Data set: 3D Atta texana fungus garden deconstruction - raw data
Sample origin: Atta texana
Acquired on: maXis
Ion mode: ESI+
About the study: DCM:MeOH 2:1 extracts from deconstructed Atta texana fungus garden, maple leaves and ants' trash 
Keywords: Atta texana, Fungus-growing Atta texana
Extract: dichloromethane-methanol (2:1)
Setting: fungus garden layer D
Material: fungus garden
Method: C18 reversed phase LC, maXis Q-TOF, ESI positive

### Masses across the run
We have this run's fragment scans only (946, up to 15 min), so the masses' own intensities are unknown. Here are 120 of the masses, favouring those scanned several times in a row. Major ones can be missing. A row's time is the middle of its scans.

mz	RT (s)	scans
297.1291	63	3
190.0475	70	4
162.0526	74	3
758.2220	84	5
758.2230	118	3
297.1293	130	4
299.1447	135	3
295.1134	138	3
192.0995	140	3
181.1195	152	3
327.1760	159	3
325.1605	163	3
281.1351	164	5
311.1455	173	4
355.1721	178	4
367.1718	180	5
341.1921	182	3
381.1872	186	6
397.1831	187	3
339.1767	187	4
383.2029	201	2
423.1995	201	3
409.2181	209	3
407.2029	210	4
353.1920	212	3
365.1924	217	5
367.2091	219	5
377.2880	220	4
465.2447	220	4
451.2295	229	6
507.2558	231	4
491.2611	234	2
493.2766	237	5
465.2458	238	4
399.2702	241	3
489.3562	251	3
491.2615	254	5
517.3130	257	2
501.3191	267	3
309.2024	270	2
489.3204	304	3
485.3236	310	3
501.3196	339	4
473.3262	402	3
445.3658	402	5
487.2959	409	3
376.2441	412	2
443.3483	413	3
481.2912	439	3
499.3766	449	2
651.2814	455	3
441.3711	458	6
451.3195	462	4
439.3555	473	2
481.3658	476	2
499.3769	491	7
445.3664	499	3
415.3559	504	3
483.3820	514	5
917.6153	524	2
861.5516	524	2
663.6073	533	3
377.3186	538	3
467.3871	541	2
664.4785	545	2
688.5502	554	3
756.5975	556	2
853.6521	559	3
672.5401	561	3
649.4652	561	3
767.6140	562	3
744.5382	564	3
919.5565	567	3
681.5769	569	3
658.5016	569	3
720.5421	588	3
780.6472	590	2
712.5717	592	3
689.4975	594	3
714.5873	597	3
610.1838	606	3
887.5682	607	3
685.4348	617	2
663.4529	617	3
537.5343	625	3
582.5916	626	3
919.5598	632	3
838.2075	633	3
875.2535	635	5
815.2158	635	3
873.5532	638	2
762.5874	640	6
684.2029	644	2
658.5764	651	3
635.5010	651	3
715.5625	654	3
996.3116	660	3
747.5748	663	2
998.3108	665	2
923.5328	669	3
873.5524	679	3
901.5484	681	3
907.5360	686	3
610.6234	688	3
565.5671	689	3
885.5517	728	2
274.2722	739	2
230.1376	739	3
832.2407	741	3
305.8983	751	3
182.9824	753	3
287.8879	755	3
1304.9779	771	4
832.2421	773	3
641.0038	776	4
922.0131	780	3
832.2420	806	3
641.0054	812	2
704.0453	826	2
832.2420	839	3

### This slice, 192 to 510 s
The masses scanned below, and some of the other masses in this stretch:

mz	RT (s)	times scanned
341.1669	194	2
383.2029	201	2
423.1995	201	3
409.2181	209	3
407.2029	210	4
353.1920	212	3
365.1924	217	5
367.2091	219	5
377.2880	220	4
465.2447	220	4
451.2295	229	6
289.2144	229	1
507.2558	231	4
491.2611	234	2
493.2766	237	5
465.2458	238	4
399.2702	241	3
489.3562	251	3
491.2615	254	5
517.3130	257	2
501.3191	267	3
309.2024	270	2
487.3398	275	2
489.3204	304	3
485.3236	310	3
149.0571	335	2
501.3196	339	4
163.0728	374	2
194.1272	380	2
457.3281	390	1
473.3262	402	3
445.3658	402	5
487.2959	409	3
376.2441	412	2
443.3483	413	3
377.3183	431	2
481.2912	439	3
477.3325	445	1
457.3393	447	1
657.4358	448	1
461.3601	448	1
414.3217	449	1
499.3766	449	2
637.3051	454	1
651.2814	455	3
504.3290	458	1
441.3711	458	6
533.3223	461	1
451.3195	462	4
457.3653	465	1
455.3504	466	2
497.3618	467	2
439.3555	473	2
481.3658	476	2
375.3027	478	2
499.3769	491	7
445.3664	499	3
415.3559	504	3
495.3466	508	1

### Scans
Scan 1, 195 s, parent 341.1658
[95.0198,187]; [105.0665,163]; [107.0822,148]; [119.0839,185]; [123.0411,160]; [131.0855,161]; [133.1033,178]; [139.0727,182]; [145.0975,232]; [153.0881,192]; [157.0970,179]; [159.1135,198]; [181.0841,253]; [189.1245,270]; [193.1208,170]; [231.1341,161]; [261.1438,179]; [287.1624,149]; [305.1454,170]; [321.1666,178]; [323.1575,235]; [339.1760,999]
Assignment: Mass differences fit 2 H2O to 305.1454. Small ions: 157.0970 C7H13N2O2+, 131.0855 C10H11+.

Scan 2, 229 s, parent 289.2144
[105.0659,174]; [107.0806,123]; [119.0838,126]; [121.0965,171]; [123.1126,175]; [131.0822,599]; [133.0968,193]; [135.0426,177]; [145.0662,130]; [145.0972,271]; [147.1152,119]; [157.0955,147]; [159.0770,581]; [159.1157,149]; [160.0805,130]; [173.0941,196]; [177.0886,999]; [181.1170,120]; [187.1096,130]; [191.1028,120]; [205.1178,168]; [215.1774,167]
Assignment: Composition C19H29O2+; not identified further. This scan alone may not settle the call. Much of the strong signal is not assigned to this ion.

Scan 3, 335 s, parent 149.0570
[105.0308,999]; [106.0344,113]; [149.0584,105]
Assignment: Composition C7H10NaO2+; not identified further. This scan alone may not settle the call.
Fragment ions:
- m/z 105.0308 C5H6NaO+ loss of C2H4O
- m/z 149.0584 precursor

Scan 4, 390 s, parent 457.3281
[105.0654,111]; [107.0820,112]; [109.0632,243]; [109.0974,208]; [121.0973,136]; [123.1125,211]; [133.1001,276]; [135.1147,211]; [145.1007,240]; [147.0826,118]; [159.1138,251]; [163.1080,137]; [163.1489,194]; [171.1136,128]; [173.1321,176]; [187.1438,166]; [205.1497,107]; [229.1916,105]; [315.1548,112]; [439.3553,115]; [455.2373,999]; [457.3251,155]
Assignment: Best ion formula, uncertain: C27H46NaO4+.

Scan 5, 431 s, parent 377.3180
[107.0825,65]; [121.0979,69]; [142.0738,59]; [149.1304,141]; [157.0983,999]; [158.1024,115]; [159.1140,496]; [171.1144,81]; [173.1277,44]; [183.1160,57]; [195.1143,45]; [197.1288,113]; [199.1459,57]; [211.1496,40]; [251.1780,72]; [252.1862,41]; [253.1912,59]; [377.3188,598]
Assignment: Best ion formula, uncertain: C28H41+. This scan alone may not settle the call. Much of the strong signal is not assigned to this ion.

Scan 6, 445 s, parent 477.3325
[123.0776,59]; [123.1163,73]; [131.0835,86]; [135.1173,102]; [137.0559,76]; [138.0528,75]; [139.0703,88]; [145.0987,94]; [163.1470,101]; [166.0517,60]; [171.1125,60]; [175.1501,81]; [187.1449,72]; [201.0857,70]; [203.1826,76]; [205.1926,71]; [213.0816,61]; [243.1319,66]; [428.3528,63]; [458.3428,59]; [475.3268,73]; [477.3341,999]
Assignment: Best ion formula, uncertain: C30H46NaO3+.

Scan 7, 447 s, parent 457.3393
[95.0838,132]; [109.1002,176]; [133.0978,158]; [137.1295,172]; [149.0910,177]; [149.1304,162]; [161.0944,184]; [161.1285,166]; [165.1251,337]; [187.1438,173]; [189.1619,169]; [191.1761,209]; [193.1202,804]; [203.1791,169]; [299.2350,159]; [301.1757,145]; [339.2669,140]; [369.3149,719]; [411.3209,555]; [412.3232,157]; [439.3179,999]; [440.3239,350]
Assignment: Small ions: 161.1285 C7H17N2O2+, 109.1002 C8H13+.

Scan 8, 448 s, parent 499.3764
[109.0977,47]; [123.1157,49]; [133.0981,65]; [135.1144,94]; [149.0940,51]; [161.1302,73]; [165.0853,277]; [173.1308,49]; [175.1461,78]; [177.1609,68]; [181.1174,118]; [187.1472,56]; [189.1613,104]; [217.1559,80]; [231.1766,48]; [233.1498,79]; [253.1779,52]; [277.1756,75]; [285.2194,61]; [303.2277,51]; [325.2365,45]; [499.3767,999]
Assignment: Composition C32H51O4+; not identified further. This scan alone may not settle the call.

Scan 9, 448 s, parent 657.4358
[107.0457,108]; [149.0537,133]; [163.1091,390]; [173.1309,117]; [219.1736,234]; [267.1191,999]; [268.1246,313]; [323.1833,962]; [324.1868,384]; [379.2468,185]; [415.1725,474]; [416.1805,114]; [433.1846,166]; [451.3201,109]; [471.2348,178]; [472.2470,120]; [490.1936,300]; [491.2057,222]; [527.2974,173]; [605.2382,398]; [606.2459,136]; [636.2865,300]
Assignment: Best ion formula, uncertain: C39H61O8+.

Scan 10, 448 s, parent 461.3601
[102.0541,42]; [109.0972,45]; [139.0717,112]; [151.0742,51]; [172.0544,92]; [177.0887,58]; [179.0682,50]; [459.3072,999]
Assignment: Best ion formula, uncertain: C29H49O4+. This scan alone may not settle the call. Much of the strong signal is not assigned to this ion.

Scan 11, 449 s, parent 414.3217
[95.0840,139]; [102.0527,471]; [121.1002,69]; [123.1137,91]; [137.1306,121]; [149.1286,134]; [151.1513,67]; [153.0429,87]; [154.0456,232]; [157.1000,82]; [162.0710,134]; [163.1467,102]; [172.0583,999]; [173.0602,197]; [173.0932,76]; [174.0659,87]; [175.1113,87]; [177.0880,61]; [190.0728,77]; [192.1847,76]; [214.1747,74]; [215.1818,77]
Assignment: Best ion formula, uncertain: C23H44NO5+. This scan alone may not settle the call.

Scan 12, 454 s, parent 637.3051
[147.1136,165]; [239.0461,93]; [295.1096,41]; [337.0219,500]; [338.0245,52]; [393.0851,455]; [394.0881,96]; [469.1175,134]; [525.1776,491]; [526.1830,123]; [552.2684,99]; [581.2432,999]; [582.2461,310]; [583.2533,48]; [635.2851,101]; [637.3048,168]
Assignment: Best ion formula, uncertain: C33H51O8P2+.
Candidates for C33H50O8P2 [M+H]+, with the chance of each:
- CC(C)(C)c1ccc(OP2(=O)OCC3(CO2)COP(=O)(Oc2ccc(C(C)(C)C)cc2C(C)(C)C)OC3)c(C(C)(C)C)c1, p=0.47
- not listed, p=0.53
Fragment ions:
- m/z 239.0461 C11H12O4P+
- m/z 295.1096 C15H20O4P+
- m/z 337.0219 C11H15O8P2+
- m/z 393.0851 C15H23O8P2+
- m/z 469.1175 C21H27O8P2+
- m/z 525.1776 C25H35O8P2+
- m/z 581.2432 C29H43O8P2+ loss of C4H8
- m/z 637.3048 precursor

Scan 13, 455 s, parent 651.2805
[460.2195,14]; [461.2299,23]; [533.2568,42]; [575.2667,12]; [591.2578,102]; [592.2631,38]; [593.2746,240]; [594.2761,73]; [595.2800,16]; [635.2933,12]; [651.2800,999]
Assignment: Best ion formula, uncertain: C37H39N4O7+. This scan alone may not settle the call.
Fragment ions:
- m/z 533.2568 C33H33N4O3+
- m/z 575.2667 C35H35N4O4+ loss of C2H4O3
- m/z 591.2578 C35H35N4O5+ loss of C2H4O2
- m/z 593.2746 C35H37N4O5+ loss of C2H2O2
- m/z 651.2800 precursor

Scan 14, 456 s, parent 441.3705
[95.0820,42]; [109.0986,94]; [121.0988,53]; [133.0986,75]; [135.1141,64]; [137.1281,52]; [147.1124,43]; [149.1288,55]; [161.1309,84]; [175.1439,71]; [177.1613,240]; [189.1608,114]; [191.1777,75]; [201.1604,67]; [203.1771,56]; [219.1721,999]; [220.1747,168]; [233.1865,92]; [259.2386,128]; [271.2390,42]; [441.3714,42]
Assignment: Composition C30H49O2+; not identified further. This scan alone may not settle the call. Much of the strong signal is not assigned to this ion.

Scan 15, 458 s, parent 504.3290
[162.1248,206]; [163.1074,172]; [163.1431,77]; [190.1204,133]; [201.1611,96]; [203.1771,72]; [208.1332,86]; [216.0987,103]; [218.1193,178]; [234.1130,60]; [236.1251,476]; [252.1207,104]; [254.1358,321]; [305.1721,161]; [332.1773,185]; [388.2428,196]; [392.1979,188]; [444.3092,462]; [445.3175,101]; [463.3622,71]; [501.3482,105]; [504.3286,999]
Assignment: Best ion formula, uncertain: C27H47NNaO6+.
Fragment ions:
- m/z 162.1248 C9H17NNa+
- m/z 190.1204 C10H17NNaO+
- m/z 208.1332 C12H18NO2+
- m/z 216.0987 C11H15NNaO2+
- m/z 234.1130 C13H16NO3+
- m/z 236.1251 C11H19NNaO3+
- m/z 252.1207 C11H19NNaO4+
- m/z 254.1358 C11H21NNaO4+
- m/z 305.1721 C16H26NaO4+
- m/z 444.3092 C25H43NNaO4+ loss of C2H4O2
- m/z 504.3286 precursor

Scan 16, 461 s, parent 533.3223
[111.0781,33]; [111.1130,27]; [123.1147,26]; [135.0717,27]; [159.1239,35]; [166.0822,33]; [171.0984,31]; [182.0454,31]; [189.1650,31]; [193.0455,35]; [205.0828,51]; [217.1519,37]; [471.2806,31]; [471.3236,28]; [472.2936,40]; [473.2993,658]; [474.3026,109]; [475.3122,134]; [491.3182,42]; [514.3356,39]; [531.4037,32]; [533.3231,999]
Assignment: Best ion formula, uncertain: C32H46NaO5+. This scan alone may not settle the call.

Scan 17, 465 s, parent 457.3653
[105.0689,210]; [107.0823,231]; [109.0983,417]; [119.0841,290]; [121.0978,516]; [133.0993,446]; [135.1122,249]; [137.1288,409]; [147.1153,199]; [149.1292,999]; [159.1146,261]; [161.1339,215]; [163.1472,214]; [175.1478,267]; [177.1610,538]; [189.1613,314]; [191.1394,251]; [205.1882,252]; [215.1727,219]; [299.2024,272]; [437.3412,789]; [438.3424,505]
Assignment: Composition C30H49O3+; not identified further. This scan alone may not settle the call. Much of the strong signal is not assigned to this ion.

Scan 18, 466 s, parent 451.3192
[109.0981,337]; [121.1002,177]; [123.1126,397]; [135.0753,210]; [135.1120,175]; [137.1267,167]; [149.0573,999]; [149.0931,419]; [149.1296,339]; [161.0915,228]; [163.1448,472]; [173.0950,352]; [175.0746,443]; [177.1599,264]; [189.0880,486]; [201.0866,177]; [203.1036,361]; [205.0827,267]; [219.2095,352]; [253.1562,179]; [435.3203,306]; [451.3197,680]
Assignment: Best ion formula, uncertain: C30H43O3+. This scan alone may not settle the call. Much of the strong signal is not assigned to this ion.

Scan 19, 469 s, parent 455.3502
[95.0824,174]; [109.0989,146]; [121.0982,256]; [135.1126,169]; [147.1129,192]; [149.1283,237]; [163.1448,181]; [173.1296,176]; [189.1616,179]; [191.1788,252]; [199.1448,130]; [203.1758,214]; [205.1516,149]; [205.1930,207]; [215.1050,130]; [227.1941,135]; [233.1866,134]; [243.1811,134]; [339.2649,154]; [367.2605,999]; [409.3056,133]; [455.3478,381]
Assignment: Best ion formula, uncertain: C30H47O3+. Much of the strong signal is not assigned to this ion.

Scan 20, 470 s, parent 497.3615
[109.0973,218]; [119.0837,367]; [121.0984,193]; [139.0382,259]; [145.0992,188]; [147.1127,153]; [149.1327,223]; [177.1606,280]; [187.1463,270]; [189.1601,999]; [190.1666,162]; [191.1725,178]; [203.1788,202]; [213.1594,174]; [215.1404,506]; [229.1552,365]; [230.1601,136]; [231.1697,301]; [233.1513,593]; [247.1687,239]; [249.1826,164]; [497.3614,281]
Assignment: Composition C32H49O4+; not identified further. Much of the strong signal is not assigned to this ion.

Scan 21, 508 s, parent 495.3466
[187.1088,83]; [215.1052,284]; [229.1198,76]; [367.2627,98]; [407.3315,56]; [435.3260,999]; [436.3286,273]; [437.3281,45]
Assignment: Best ion formula, uncertain: C32H47O4+.
Fragment ions:
- m/z 367.2627 C25H35O2+
- m/z 407.3315 C29H43O+ loss of C3H4O3
- m/z 435.3260 C30H43O2+ loss of C2H4O2

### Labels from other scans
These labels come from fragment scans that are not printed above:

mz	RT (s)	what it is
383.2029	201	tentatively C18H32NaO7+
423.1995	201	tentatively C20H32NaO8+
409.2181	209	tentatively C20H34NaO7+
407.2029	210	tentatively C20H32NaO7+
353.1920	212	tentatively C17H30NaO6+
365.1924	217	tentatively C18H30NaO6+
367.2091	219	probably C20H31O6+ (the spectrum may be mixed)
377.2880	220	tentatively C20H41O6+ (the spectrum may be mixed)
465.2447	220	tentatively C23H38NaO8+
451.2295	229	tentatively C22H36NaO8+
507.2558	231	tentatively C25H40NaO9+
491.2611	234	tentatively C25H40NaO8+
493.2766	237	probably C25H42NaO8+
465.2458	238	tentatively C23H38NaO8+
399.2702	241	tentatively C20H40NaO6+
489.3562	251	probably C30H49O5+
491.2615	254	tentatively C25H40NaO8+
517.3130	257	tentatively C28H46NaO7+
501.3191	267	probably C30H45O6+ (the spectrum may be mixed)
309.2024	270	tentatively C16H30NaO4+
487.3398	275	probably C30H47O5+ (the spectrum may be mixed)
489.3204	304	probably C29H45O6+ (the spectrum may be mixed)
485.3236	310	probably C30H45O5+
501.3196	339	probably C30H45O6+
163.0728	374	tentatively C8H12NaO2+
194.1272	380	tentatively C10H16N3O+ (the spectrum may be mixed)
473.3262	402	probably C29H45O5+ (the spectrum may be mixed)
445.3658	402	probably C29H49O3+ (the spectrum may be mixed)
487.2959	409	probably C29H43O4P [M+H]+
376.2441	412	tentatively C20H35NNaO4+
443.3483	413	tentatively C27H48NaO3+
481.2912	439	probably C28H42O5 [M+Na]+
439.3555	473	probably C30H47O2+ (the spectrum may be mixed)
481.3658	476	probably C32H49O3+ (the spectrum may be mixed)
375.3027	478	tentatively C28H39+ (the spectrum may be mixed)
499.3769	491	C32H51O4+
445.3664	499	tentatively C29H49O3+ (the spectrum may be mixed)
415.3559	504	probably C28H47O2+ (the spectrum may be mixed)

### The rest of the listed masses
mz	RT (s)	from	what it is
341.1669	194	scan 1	unassigned
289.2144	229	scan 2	probably C19H29O2+ (the spectrum may be mixed)
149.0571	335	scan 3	probably C7H10NaO2+
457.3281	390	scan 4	tentatively C27H46NaO4+
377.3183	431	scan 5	tentatively C28H41+ (the spectrum may be mixed)
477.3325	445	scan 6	tentatively C30H46NaO3+
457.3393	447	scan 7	unassigned
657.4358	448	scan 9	tentatively C39H61O8+
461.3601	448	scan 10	tentatively C29H49O4+ (the spectrum may be mixed)
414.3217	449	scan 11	tentatively C23H44NO5+
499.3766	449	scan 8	probably C32H51O4+
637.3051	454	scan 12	tentatively C33H51O8P2+
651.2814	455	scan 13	tentatively C37H39N4O7+
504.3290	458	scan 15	tentatively C27H47NNaO6+
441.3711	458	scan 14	probably C30H49O2+ (the spectrum may be mixed)
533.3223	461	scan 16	tentatively C32H46NaO5+
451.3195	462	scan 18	tentatively C30H43O3+ (the spectrum may be mixed)
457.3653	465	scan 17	probably C30H49O3+ (the spectrum may be mixed)
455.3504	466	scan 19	tentatively C30H47O3+ (the spectrum may be mixed)
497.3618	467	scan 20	probably C32H49O4+ (the spectrum may be mixed)
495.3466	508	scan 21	tentatively C32H47O4+